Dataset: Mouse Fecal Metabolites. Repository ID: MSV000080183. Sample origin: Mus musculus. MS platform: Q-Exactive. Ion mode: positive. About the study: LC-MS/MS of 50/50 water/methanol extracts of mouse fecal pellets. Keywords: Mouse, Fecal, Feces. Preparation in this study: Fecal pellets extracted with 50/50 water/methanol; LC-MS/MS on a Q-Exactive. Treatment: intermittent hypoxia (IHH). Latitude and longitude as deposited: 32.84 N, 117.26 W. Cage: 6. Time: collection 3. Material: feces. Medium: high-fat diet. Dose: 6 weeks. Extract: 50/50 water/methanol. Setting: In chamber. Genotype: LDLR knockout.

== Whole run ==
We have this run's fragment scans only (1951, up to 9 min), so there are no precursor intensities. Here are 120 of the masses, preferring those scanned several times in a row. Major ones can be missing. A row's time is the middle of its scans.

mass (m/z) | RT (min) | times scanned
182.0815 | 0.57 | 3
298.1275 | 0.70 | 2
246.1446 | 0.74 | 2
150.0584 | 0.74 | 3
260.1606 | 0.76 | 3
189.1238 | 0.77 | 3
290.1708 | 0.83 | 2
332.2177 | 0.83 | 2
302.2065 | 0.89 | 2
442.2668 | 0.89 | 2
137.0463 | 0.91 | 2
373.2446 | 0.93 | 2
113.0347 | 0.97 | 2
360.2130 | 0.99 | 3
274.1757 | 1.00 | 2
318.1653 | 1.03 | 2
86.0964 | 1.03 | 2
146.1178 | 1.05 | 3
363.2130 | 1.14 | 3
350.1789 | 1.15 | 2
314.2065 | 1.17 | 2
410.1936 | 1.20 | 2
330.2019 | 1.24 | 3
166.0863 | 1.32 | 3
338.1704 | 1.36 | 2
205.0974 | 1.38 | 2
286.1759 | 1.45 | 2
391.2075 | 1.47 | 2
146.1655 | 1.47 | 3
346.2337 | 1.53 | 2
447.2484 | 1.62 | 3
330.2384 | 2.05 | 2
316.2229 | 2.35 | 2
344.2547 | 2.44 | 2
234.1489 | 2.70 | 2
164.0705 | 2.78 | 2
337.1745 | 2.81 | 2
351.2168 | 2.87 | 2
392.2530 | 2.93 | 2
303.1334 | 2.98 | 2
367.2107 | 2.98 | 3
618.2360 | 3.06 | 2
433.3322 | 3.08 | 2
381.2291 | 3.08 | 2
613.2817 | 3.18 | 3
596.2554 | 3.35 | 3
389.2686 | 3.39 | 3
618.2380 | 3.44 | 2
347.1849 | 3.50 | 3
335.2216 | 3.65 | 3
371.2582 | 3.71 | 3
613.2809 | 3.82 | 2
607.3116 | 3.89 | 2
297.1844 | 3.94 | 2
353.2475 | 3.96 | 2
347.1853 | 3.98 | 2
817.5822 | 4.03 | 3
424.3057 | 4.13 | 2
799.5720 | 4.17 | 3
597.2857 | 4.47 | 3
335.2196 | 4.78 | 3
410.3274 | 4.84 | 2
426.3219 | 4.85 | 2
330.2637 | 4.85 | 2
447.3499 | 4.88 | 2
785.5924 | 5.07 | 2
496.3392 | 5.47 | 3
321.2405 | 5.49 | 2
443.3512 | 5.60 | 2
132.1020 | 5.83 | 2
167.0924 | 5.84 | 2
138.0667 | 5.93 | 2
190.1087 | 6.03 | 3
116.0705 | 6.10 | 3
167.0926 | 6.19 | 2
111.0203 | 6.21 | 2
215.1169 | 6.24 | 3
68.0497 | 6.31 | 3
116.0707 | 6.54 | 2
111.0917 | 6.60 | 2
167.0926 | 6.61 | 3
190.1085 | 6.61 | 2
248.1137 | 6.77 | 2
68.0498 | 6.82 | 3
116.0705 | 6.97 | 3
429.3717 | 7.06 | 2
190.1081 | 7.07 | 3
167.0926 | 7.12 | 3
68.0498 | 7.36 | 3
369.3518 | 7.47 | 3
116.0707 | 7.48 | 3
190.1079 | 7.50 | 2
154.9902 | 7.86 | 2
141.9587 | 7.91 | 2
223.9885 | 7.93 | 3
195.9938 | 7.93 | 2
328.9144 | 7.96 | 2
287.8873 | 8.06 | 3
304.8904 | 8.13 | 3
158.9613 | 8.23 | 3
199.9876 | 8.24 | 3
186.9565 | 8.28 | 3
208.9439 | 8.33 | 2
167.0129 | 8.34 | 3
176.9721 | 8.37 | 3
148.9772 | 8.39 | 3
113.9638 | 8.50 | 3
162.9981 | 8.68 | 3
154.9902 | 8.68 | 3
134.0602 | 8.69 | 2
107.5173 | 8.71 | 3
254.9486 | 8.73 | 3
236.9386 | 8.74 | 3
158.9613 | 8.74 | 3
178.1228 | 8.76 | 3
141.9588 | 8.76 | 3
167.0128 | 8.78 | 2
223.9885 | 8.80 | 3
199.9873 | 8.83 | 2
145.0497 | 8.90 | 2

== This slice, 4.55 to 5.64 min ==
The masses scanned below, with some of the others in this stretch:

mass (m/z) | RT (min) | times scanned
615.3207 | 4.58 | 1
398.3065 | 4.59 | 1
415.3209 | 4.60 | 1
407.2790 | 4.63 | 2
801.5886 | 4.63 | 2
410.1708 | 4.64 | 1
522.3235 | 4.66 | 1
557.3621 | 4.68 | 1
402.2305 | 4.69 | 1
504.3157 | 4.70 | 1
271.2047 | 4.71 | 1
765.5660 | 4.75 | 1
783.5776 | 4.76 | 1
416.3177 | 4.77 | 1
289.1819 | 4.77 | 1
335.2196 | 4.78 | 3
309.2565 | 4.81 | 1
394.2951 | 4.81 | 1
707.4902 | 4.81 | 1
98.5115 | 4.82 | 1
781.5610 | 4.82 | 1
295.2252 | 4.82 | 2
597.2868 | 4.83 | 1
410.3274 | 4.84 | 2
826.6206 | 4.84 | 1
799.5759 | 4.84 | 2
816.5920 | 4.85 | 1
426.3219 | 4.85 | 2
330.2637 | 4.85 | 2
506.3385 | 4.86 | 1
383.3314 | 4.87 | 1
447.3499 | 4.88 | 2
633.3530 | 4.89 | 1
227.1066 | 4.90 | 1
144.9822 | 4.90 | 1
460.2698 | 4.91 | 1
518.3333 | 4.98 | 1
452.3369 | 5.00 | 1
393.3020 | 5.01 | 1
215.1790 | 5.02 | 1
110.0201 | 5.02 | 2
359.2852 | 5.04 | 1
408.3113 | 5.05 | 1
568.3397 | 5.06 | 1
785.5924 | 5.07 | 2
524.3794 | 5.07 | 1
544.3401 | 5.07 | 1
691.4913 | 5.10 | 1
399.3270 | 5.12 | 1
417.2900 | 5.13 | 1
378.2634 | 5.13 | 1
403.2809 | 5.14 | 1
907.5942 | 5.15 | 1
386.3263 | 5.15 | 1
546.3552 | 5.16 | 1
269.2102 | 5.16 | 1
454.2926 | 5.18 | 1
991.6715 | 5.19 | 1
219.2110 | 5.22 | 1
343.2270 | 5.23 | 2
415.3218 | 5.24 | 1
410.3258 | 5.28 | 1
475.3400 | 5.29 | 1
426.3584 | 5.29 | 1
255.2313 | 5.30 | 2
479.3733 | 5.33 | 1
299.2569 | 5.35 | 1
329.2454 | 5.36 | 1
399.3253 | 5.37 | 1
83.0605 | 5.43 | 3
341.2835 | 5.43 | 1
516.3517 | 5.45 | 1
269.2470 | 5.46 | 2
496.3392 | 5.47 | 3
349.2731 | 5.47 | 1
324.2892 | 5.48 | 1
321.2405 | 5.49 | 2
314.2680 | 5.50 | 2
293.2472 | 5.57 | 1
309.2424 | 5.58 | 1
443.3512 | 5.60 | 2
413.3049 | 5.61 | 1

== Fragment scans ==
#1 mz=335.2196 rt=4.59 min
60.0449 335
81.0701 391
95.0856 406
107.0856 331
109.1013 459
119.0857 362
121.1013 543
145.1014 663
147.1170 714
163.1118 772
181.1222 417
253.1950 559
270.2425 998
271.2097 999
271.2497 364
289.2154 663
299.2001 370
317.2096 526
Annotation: The ion is C20H31O4+. A better scan would help confirm this.
Structure candidates for C20H30O4 [M+H]+, most likely first:
- Agathic acid, C=C1CCC2C(C)(C(=O)O)CCCC2(C)C1CCC(C)=CC(=O)O: 21%
- CC1(C(=O)O)CCCC2(C)C3CCC4CC3(CCC12)CC4C(=O)O: 8%
- C=CC1(C)CC(O)C2(CCC3C(C)(C(=O)O)CCCC3(C)C2=O)C1: 4%
- none of these: 67%
Assigned peaks:
- 81.0701: C6H9+
- 95.0856: C7H11+
- 107.0856: C8H11+
- 109.1013: C8H13+
- 119.0857: C9H11+
- 121.1013: C9H13+
- 145.1014: C11H13+
- 147.1170: C11H15+
- 163.1118: C11H15O+
- 181.1222: C11H17O2+
- 253.1950: C19H25+
- 289.2154: C19H29O2+ (CH2O2 lost)
- 299.2001: C20H27O2+ (2 H2O lost)
- 317.2096: C20H29O3+ (H2O lost)

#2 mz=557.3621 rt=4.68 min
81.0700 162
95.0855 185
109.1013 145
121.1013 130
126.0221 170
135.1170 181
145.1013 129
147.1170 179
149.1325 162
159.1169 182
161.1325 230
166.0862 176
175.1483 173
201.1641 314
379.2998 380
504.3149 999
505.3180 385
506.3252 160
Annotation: C29H53N2O6S+; most likely C29H49NO6S as [M+NH4]+. No structure assigned. Class: Steroids and steroid derivatives.
Assigned peaks:
- 81.0700: C6H9+
- 95.0855: C7H11+
- 109.1013: C8H13+
- 121.1013: C9H13+
- 126.0221: C2H8NO3S+
- 135.1170: C10H15+
- 145.1013: C11H13+
- 147.1170: C11H15+
- 149.1325: C11H17+
- 159.1169: C12H15+
- 161.1325: C12H17+
- 166.0862: C9H12NO2+
- 175.1483: C13H19+
- 201.1641: C15H21+
- 504.3149: C29H46NO4S+ (2 H2O + NH3 lost)

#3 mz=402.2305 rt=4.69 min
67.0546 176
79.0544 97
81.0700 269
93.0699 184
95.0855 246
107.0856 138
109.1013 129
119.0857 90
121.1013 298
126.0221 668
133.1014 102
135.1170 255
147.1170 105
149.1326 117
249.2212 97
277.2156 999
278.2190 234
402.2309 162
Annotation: A weak lead: FA 18:3;O amide of taurine, C20H35NO5S, [M+H]+.
Assigned peaks:
- 67.0546: C5H7+
- 79.0544: C6H7+
- 81.0700: C6H9+
- 93.0699: C7H9+
- 95.0855: C7H11+
- 107.0856: C8H11+
- 109.1013: C8H13+
- 119.0857: C9H11+
- 121.1013: C9H13+
- 126.0221: C2H8NO3S+
- 133.1014: C10H13+
- 135.1170: C10H15+
- 147.1170: C11H15+
- 149.1326: C11H17+
- 249.2212: C17H29O+
- 277.2156: C18H29O2+
- 402.2309: precursor

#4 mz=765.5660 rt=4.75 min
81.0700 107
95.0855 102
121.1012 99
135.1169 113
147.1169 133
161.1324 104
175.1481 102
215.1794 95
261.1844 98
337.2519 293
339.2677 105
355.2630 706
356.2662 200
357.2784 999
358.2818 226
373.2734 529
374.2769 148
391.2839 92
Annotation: Tentatively CC(CCC(=O)OC1CCC2(C)C(C1)CC(O)C1C2CCC2(C)C(C(C)CCC(=O)O)CCC12)C1CCC2C3C(=O)CC4CC(O)CCC4(C)C3CCC12C or a related isomer (C48H76O7, [M+H]+). Class: Steroids and steroid derivatives. A better scan would help confirm this.
Structure candidates, most likely first:
- CC(CCC(=O)OC1CCC2(C)C(C1)CC(O)C1C2CCC2(C)C(C(C)CCC(=O)O)CCC12)C1CCC2C3C(=O)CC4CC(O)CCC4(C)C3CCC12C as [M+H]+: 22%
- CC(CCC(=O)O)C1CCC2C3C(O)CC4CC(OC(=O)CCC(C)C5CCC6C7C(O)CC8CC(O)CCC8(C)C7CC(O)C56C)CCC4(C)C3CCC12C as [M+H-H2O]+: 7%
- CC(CCC(=O)OC1CCC2(C)C(CCC3C2CC(O)C2(C)C(C(C)CCC(=O)O)CCC32)C1)C1CCC2C3CCC4CC(O)CCC4(C)C3CC(=O)C12C as [M+H]+: 4%
- none of these: 67%
Assigned peaks:
- 81.0700: C6H9+
- 95.0855: C7H11+
- 121.1012: C9H13+
- 135.1169: C10H15+
- 147.1169: C11H15+
- 161.1324: C12H17+
- 175.1481: C13H19+
- 215.1794: C16H23+
- 261.1844: C17H25O2+
- 337.2519: C24H33O+
- 339.2677: C24H35O+
- 355.2630: C24H35O2+
- 357.2784: C24H37O2+
- 373.2734: C24H37O3+
- 391.2839: C24H39O4+

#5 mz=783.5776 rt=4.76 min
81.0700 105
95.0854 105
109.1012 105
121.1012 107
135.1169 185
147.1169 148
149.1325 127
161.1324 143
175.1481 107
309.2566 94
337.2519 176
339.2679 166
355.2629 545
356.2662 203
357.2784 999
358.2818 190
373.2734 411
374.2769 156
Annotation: Ion formula probably C48H79O8+.
Structure candidates for C48H78O8 [M+H]+, most likely first:
- CC(CCC(=O)O)C1CCC2C3C(O)CC4CC(OC(=O)CCC(C)C5CCC6C7C(O)CC8CC(O)CCC8(C)C7CC(O)C56C)CCC4(C)C3CCC12C: 8%
- CC(CCC(=O)OC1CCC2(C)C(C1)CC(O)C1C2CC(O)C2(C)C(C(C)CCC(=O)O)CCC12)C1CCC2C3CCC4CC(O)CCC4(C)C3CC(O)C12C: 3%
- none of these: 89%
Assigned peaks:
- 81.0700: C6H9+
- 95.0854: C7H11+
- 109.1012: C8H13+
- 121.1012: C9H13+
- 135.1169: C10H15+
- 147.1169: C11H15+
- 149.1325: C11H17+
- 161.1324: C12H17+
- 175.1481: C13H19+
- 309.2566: C23H33+
- 337.2519: C24H33O+
- 339.2679: C24H35O+
- 355.2629: C24H35O2+
- 357.2784: C24H37O2+
- 373.2734: C24H37O3+

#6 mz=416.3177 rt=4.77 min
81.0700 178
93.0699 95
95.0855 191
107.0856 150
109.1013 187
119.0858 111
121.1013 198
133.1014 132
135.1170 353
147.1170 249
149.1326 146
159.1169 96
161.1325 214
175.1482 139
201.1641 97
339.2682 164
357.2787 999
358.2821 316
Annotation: Ion formula probably C26H42NO3+. Class: Steroids and steroid derivatives. A better scan would help confirm this.
Assigned peaks:
- 81.0700: C6H9+
- 93.0699: C7H9+
- 95.0855: C7H11+
- 107.0856: C8H11+
- 109.1013: C8H13+
- 119.0858: C9H11+
- 121.1013: C9H13+
- 133.1014: C10H13+
- 135.1170: C10H15+
- 147.1170: C11H15+
- 149.1326: C11H17+
- 159.1169: C12H15+
- 161.1325: C12H17+
- 175.1482: C13H19+
- 201.1641: C15H21+
- 339.2682: C24H35O+ (C2H7NO2 lost)
- 357.2787: C24H37O2+ (C2H5NO lost)

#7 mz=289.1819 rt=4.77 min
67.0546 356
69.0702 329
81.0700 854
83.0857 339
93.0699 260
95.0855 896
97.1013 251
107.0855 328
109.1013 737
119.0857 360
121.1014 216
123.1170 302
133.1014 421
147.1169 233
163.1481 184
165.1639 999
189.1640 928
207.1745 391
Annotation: C18H25O3+; most likely C18H24O3 as [M+H]+. No structure assigned. A better scan would help confirm this.
Assigned peaks:
- 67.0546: C5H7+
- 69.0702: C5H9+
- 81.0700: C6H9+
- 83.0857: C6H11+
- 93.0699: C7H9+
- 95.0855: C7H11+
- 97.1013: C7H13+
- 107.0855: C8H11+
- 109.1013: C8H13+
- 119.0857: C9H11+
- 121.1014: C9H13+
- 123.1170: C9H15+
- 133.1014: C10H13+
- 147.1169: C11H15+
- 163.1481: C12H19+
- 165.1639: C12H21+
- 189.1640: C14H21+
- 207.1745: C14H23O+ (C4H2O2 lost)

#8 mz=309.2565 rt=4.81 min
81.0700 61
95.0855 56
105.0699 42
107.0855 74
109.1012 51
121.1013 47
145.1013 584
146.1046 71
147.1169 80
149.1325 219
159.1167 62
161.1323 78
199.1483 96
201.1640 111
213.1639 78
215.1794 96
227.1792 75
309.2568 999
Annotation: Ion formula probably C23H33+. May be an in-source fragment.
Assigned peaks:
- 81.0700: C6H9+
- 95.0855: C7H11+
- 105.0699: C8H9+
- 107.0855: C8H11+
- 109.1012: C8H13+
- 121.1013: C9H13+
- 145.1013: C11H13+
- 147.1169: C11H15+
- 149.1325: C11H17+
- 159.1167: C12H15+
- 161.1323: C12H17+
- 199.1483: C15H19+
- 201.1640: C15H21+
- 213.1639: C16H21+ (C7H12 lost)
- 215.1794: C16H23+ (C7H10 lost)
- 227.1792: C17H23+ (C6H10 lost)
- 309.2568: precursor

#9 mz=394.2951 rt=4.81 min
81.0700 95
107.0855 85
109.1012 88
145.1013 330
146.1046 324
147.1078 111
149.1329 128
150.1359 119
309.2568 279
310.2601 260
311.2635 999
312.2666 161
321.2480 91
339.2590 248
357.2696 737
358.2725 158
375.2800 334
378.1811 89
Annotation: The ion is C23H40NO4+. A better scan would help confirm this.

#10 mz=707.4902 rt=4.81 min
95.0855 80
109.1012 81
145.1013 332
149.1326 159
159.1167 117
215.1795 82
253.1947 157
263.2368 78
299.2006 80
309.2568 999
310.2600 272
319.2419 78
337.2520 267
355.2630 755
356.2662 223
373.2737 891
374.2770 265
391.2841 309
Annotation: Fragments with one fitting formula: 159.1167 C12H15+, 149.1326 C11H17+, 145.1013 C11H13+, 109.1012 C8H13+, 95.0855 C7H11+.

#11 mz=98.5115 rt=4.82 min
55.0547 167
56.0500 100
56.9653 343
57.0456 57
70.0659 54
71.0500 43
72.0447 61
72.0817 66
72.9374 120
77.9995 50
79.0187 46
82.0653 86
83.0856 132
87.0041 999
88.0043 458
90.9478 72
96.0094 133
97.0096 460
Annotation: Unassigned.

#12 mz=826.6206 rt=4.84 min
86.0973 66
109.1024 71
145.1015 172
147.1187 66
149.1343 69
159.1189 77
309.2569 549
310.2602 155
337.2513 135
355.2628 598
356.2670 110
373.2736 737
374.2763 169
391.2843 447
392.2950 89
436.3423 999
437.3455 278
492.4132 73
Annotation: Fragments with one fitting formula: 145.1015 C11H13+, 86.0973 C5H12N+.

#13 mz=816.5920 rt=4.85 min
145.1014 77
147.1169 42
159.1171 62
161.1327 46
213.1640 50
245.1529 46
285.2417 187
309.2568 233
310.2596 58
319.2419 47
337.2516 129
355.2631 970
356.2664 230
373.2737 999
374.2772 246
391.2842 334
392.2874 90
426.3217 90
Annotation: Fragments with one fitting formula: 159.1171 C12H15+, 145.1014 C11H13+.

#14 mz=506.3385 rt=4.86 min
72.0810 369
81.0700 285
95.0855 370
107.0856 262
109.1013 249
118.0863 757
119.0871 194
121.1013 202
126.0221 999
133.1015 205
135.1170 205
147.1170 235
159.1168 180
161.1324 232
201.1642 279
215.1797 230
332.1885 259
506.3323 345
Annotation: Fragments with one fitting formula: 161.1324 C12H17+, 159.1168 C12H15+, 147.1170 C11H15+, 135.1170 C10H15+, 133.1015 C10H13+, 121.1013 C9H13+, 118.0863 C5H12NO2+, 109.1013 C8H13+, 107.0856 C8H11+, 95.0855 C7H11+, 81.0700 C6H9+, 72.0810 C4H10N+.

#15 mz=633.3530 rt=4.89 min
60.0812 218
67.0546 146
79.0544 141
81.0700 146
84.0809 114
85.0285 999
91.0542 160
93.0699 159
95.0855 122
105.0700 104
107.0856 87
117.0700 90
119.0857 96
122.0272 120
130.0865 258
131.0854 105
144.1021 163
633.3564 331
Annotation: Fragments with one fitting formula: 131.0854 C10H11+, 119.0857 C9H11+, 117.0700 C9H9+, 107.0856 C8H11+, 105.0700 C8H9+, 95.0855 C7H11+, 93.0699 C7H9+, 91.0542 C7H7+, 85.0285 C4H5O2+, 84.0809 C5H10N+, 81.0700 C6H9+, 79.0544 C6H7+, 67.0546 C5H7+, 60.0812 C3H10N+. Commonly read as 91.0542 (benzyl or tropylium), 85.0285 (the acylcarnitine marker), though other structures fit.

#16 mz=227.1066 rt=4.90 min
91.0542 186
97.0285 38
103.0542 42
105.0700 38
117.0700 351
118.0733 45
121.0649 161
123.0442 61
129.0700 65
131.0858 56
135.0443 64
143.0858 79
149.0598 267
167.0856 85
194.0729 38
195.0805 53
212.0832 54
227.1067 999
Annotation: [M+H]+ of C15H14O2; best candidate, uncertain: Pinosylvin methyl ether, COc1cc(O)cc(C=Cc2ccccc2)c1. Class: Stilbenes.
Structure candidates for C15H14O2 [M+H]+, most likely first:
- Pinosylvin methyl ether, COc1cc(O)cc(C=Cc2ccccc2)c1: 65%
- C=C1C(OC)=CC(=O)C1C=Cc1ccccc1: 4%
- 5-methoxy-2-[(E)-2-phenylethenyl]phenol, COc1ccc(C=Cc2ccccc2)c(O)c1: 3%
- none of these: 28%
Assigned peaks:
- 91.0542: C7H7+
- 97.0285: C5H5O2+
- 103.0542: C8H7+
- 105.0700: C8H9+
- 117.0700: C9H9+
- 121.0649: C8H9O+
- 123.0442: C7H7O2+
- 129.0700: C10H9+ (C5H6O2 lost)
- 131.0858: C10H11+ (C5H4O2 lost)
- 135.0443: C8H7O2+ (C7H8 lost)
- 143.0858: C11H11+ (C4H4O2 lost)
- 149.0598: C9H9O2+ (C6H6 lost)
- 167.0856: C13H11+ (C2H4O2 lost)
- 194.0729: C14H10O+•
- 195.0805: C14H11O+ (CH4O lost)
- 212.0832: C14H12O2+•
- 227.1067: precursor

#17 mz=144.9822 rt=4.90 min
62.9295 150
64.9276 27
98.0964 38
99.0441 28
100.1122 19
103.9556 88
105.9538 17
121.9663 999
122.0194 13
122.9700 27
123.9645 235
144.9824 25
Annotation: Reads as inorganic or metal-containing ion.

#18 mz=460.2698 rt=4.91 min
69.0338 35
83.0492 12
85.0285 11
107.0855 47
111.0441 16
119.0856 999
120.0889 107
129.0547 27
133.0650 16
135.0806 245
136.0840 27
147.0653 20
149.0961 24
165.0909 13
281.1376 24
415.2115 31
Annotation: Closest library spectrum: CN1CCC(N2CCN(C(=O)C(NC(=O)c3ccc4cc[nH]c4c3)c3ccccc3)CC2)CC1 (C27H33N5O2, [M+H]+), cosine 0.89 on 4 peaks; too weak to name it. Fragments with one fitting formula: 119.0856 C9H11+.

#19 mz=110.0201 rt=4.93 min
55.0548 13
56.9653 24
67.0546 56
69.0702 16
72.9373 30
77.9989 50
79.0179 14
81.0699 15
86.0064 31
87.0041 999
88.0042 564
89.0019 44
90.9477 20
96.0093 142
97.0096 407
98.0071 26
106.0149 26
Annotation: Reads as inorganic or metal-containing ion. A better scan would help confirm this.

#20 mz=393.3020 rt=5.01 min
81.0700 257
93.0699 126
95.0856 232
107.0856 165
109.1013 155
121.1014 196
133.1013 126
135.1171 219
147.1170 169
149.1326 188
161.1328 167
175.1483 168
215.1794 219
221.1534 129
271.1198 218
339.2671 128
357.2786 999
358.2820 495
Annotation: C24H41O4+; most likely C24H40O4 as [M+H]+. No structure assigned. Class: Steroids and steroid derivatives.
Structure candidates, most likely first:
- Hyodeoxycholic acid, CC(CCC(=O)O)C1CCC2C3CC(O)C4CC(O)CCC4(C)C3CCC12C as [M+H]+: 7%
- 1beta,3alpha-Dihydroxy-5beta-cholan-24-oic Acid, CC(CCC(=O)O)C1CCC2C3CCC4CC(O)CC(O)C4(C)C3CCC12C as [M+H]+: 6%
- Deoxycholic acid, CC(CCC(=O)O)C1CCC2C3CCC4CC(O)CCC4(C)C3CC(O)C12C as [M+H]+: 6%
- CC(CCC(=O)O)C1CCC(C)C2C(O)CC3CC(O)CCC3(C)C2CC(O)C1 as [M+H-H2O]+: 6%
- CC(CCC(=O)O)C1CCC2C3CCC4CC(O)CCC4(C)C3C(O)CC12C as [M+H]+: 5%
- none of these: 70%
Assigned peaks:
- 81.0700: C6H9+
- 93.0699: C7H9+
- 95.0856: C7H11+
- 107.0856: C8H11+
- 109.1013: C8H13+
- 121.1014: C9H13+
- 133.1013: C10H13+
- 135.1171: C10H15+
- 147.1170: C11H15+
- 149.1326: C11H17+
- 161.1328: C12H17+
- 175.1483: C13H19+
- 215.1794: C16H23+
- 221.1534: C14H21O2+
- 339.2671: C24H35O+ (3 H2O lost)
- 357.2786: C24H37O2+ (2 H2O lost)

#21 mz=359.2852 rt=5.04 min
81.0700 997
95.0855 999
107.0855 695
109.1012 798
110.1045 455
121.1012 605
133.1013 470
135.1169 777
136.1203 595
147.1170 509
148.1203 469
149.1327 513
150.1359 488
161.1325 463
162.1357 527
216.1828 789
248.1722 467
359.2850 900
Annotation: Fragments with one fitting formula: 149.1327 C11H17+, 147.1170 C11H15+, 135.1169 C10H15+, 133.1013 C10H13+, 121.1012 C9H13+, 109.1012 C8H13+, 107.0855 C8H11+, 95.0855 C7H11+, 81.0700 C6H9+.

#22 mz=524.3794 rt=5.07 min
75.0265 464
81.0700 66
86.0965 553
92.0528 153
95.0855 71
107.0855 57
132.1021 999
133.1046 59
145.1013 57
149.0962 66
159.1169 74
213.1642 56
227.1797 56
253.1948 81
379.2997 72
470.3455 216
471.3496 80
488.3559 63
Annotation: C30H54NO4S+; most likely C30H53NO4S as [M+H]+. No structure assigned. Class: Steroids and steroid derivatives. A better scan would help confirm this.
Structure candidates for C30H53NO4S [M+H]+, most likely first:
- CSCCNC(=O)C(C)CCCC(C)C1CCC2C3C(O)CC4CC(O)CCC4(C)C3CC(O)C12C (in silico): 17%
- none of these: 83%
Assigned peaks:
- 75.0265: C3H7S+
- 81.0700: C6H9+
- 86.0965: C5H12N+
- 92.0528: C3H10NS+
- 95.0855: C7H11+
- 107.0855: C8H11+
- 132.1021: C6H14NO2+
- 145.1013: C11H13+
- 149.0962: C10H13O+
- 159.1169: C12H15+
- 213.1642: C16H21+
- 227.1797: C17H23+
- 253.1948: C19H25+
- 379.2997: C27H39O+
- 470.3455: C30H48NOS+ (3 H2O lost)
- 488.3559: C30H50NO2S+ (2 H2O lost)

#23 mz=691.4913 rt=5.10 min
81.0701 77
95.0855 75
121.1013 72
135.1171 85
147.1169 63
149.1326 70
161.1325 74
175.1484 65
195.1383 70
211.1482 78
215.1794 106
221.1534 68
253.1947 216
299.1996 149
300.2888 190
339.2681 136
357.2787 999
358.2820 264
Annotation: Fragments with one fitting formula: 161.1325 C12H17+, 149.1326 C11H17+, 147.1169 C11H15+, 135.1171 C10H15+, 121.1013 C9H13+, 95.0855 C7H11+, 81.0701 C6H9+.

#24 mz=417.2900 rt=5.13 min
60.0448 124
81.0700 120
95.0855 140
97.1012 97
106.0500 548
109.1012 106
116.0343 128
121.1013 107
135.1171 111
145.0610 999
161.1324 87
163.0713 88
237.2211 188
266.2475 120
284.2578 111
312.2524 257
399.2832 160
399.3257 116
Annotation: Formula candidates: C21H42N2O4P+, score 0.22. Fragments with one fitting formula: 161.1324 C12H17+, 135.1171 C10H15+, 121.1013 C9H13+, 116.0343 C4H6NO3+, 109.1012 C8H13+, 106.0500 C3H8NO3+, 97.1012 C7H13+, 95.0855 C7H11+, 81.0700 C6H9+, 60.0448 C2H6NO+.

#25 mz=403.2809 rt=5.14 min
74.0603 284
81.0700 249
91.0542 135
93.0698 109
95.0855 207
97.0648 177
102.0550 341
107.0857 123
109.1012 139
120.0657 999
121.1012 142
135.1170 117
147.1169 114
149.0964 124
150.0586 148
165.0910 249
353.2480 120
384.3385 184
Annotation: Ion formula probably C25H39O4+. A better scan would help confirm this.
Assigned peaks:
- 81.0700: C6H9+
- 91.0542: C7H7+
- 93.0698: C7H9+
- 95.0855: C7H11+
- 97.0648: C6H9O+
- 107.0857: C8H11+
- 109.1012: C8H13+
- 121.1012: C9H13+
- 135.1170: C10H15+
- 147.1169: C11H15+
- 149.0964: C10H13O+
- 165.0910: C10H13O2+
- 353.2480: C24H33O2+

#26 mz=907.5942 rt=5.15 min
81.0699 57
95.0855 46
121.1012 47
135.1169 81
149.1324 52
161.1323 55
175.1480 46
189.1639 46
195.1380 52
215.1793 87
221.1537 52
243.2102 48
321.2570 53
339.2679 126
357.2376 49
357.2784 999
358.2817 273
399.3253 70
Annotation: Fragments with one fitting formula: 161.1323 C12H17+, 149.1324 C11H17+, 135.1169 C10H15+, 81.0699 C6H9+.

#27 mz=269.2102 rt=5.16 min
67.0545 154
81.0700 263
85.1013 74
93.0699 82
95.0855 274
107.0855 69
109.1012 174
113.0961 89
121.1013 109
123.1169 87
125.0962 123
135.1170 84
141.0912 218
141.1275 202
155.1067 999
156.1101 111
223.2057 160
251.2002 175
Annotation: A weak lead: FA 16:2;O, C16H28O3, [M+H]+.
Assigned peaks:
- 67.0545: C5H7+
- 81.0700: C6H9+
- 85.1013: C6H13+
- 93.0699: C7H9+
- 95.0855: C7H11+
- 107.0855: C8H11+
- 109.1012: C8H13+
- 113.0961: C7H13O+
- 121.1013: C9H13+
- 123.1169: C9H15+
- 125.0962: C8H13O+
- 135.1170: C10H15+
- 141.0912: C8H13O2+
- 141.1275: C9H17O+
- 155.1067: C9H15O2+
- 223.2057: C15H27O+ (CH2O2 lost)
- 251.2002: C16H27O2+ (H2O lost)

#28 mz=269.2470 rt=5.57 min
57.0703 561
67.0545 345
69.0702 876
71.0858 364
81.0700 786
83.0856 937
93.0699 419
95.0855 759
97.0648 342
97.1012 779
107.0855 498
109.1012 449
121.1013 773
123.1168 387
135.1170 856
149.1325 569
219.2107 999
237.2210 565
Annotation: The ion is C17H33O2+. Class: Fatty Acyls.
Structure candidates for C17H34O3 [M+H-H2O]+, most likely first:
- methyl 7-hydroxyhexadecanoate, CCCCCCCCCC(O)CCCCCC(=O)OC: 7%
- methyl 10-hydroxyhexadecanoate, CCCCCCC(O)CCCCCCCCC(=O)OC: 7%
- methyl 8-hydroxyhexadecanoate, CCCCCCCCC(O)CCCCCCC(=O)OC: 6%
- methyl 6-hydroxyhexadecanoate, CCCCCCCCCCC(O)CCCCC(=O)OC: 5%
- methyl 9-hydroxyhexadecanoate, CCCCCCCC(O)CCCCCCCC(=O)OC: 3%
- none of these: 72%
Assigned peaks:
- 57.0703: C4H9+
- 67.0545: C5H7+
- 69.0702: C5H9+
- 71.0858: C5H11+
- 81.0700: C6H9+
- 83.0856: C6H11+
- 93.0699: C7H9+
- 95.0855: C7H11+
- 97.0648: C6H9O+
- 97.1012: C7H13+
- 107.0855: C8H11+
- 109.1012: C8H13+
- 121.1013: C9H13+
- 123.1168: C9H15+
- 135.1170: C10H15+
- 219.2107: C16H27+
- 237.2210: C16H29O+ (CH4O lost)

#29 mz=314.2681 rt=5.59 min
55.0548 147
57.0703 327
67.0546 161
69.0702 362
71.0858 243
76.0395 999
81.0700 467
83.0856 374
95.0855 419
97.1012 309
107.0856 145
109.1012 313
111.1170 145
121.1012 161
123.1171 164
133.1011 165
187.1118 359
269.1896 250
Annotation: [M+H]+ of C18H35NO3. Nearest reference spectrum N-palmitoylglycine, CCCCCCCCCCCCCCCC(=O)NCC(=O)O; the fit is partial, so an isomer is as likely. The spectrum does not place double bonds or branches. Class: Carboxylic acids and derivatives.
Assigned peaks:
- 55.0548: C4H7+
- 57.0703: C4H9+
- 67.0546: C5H7+
- 69.0702: C5H9+
- 71.0858: C5H11+
- 76.0395: C2H6NO2+
- 81.0700: C6H9+
- 83.0856: C6H11+
- 95.0855: C7H11+
- 97.1012: C7H13+
- 109.1012: C8H13+
- 123.1171: C9H15+

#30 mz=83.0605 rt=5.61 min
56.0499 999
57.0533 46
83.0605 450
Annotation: C4H7N2+; most likely C4H6N2 as [M+H]+. No structure assigned.
Structure candidates for C4H6N2 [M+H]+, most likely first:
- Fomepizole, Cc1cn[nH]c1: 39%
- 4-methylimidazole, Cc1cnc[nH]1: 9%
- none of these: 52%
Assigned peaks:
- 56.0499: C3H6N+ (HCN lost)
- 83.0605: precursor

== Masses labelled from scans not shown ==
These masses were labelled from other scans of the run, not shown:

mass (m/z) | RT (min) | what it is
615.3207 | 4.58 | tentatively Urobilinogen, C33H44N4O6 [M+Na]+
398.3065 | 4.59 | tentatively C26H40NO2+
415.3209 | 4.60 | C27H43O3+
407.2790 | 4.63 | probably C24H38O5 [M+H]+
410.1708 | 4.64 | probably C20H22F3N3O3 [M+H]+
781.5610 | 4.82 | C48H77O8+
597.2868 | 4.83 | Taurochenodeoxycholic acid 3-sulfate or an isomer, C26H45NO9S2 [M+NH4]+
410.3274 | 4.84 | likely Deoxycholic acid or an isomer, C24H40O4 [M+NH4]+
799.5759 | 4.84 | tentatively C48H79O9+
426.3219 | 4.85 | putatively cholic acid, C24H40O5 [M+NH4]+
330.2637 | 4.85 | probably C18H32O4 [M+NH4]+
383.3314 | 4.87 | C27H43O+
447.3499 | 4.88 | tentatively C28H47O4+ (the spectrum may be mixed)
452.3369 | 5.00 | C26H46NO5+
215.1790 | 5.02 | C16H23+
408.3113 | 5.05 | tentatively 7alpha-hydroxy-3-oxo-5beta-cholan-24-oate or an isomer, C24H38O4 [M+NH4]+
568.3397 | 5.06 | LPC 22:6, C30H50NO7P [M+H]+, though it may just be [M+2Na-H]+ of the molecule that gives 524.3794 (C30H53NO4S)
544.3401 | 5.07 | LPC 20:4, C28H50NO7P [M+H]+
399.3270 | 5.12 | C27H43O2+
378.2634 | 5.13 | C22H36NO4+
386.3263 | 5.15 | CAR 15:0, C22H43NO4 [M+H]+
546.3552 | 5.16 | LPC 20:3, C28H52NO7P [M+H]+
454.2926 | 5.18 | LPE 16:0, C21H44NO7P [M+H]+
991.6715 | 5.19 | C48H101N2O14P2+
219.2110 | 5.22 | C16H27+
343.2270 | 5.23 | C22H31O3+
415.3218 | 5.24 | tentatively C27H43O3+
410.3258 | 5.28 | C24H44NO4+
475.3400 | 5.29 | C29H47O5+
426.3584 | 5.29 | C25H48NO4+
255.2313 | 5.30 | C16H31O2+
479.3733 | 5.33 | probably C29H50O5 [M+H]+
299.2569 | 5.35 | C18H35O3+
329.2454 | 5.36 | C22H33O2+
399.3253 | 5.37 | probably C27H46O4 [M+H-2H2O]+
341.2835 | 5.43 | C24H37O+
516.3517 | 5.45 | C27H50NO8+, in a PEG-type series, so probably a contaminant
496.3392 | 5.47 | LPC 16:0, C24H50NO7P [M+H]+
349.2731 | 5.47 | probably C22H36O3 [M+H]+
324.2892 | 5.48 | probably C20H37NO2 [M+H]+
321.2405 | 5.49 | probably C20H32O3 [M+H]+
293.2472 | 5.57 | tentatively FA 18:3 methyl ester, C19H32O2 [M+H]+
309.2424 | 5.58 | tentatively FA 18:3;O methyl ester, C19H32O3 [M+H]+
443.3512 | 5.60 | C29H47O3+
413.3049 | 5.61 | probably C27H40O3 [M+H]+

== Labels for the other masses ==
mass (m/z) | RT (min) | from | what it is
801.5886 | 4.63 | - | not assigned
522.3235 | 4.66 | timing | probably [M+H-H2O]+ of the molecule that gives 557.3621 (C29H49NO6S)
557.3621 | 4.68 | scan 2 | probably C29H49NO6S [M+NH4]+
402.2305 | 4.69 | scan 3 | tentatively FA 18:3;O amide of taurine, C20H35NO5S [M+H]+
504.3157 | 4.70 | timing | probably [M+H-2H2O]+ of the molecule that gives 557.3621 (C29H49NO6S)
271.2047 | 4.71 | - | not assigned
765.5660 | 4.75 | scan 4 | tentatively CC(CCC(=O)OC1CCC2(C)C(C1)CC(O)C1C2CCC2(C)C(C(C)CCC(=O)O)CCC12)C1CCC2C3C(=O)CC4CC(O)CCC4(C)C3CCC12C or an isomer, C48H76O7 [M+H]+
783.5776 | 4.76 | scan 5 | tentatively C48H79O8+
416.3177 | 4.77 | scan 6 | tentatively C26H42NO3+
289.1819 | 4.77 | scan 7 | probably C18H24O3 [M+H]+
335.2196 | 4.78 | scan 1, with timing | probably C20H31O4+, though it may just be [M+Na]+ of the molecule that gives 330.2637 (C18H32O4)
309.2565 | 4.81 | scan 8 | tentatively C23H33+
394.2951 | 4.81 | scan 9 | probably C23H40NO4+
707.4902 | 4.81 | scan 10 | not assigned
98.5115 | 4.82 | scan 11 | not assigned
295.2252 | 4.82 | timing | probably [M+H-H2O]+ of the molecule that gives 330.2637 (C18H32O4)
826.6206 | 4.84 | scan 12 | not assigned
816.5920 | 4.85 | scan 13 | not assigned
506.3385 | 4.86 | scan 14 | not assigned
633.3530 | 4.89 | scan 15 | not assigned
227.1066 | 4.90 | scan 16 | tentatively Pinosylvin methyl ether, C15H14O2 [M+H]+
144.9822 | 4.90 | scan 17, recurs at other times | probably an inorganic or metal-containing ion (perhaps background, or a peak's tail)
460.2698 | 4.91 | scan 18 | not assigned
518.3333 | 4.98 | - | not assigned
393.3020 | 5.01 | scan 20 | probably C24H40O4 [M+H]+
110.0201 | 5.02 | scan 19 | probably an inorganic or metal-containing ion
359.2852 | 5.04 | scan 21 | not assigned
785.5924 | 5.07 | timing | probably [2M+H]+ of the molecule that gives 393.3020 (C24H40O4)
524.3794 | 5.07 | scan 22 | probably C30H53NO4S [M+H]+
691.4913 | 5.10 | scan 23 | not assigned
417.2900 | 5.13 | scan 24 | not assigned
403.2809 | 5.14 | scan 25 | tentatively C25H39O4+
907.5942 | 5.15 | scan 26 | not assigned
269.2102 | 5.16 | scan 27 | tentatively FA 16:2;O, C16H28O3 [M+H]+
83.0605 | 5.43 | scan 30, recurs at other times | probably C4H6N2 [M+H]+ (perhaps background, or a peak's tail)
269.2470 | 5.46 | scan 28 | C17H33O2+
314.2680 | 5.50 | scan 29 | tentatively N-palmitoylglycine or an isomer, C18H35NO3 [M+H]+

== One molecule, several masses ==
- At 4.68 min, 3 masses probably come from one molecule, C29H49NO6S: 557.3621 [M+NH4]+, 522.3235 [M+H-H2O]+ and 504.3157 [M+H-2H2O]+.
- At 4.85 min, 2 masses probably come from one molecule, C18H32O4: 330.2637 [M+NH4]+ and 295.2252 [M+H-H2O]+.
- At 5.01 min, 2 masses probably come from one molecule, C24H40O4: 393.3020 [M+H]+ and 785.5924 [2M+H]+.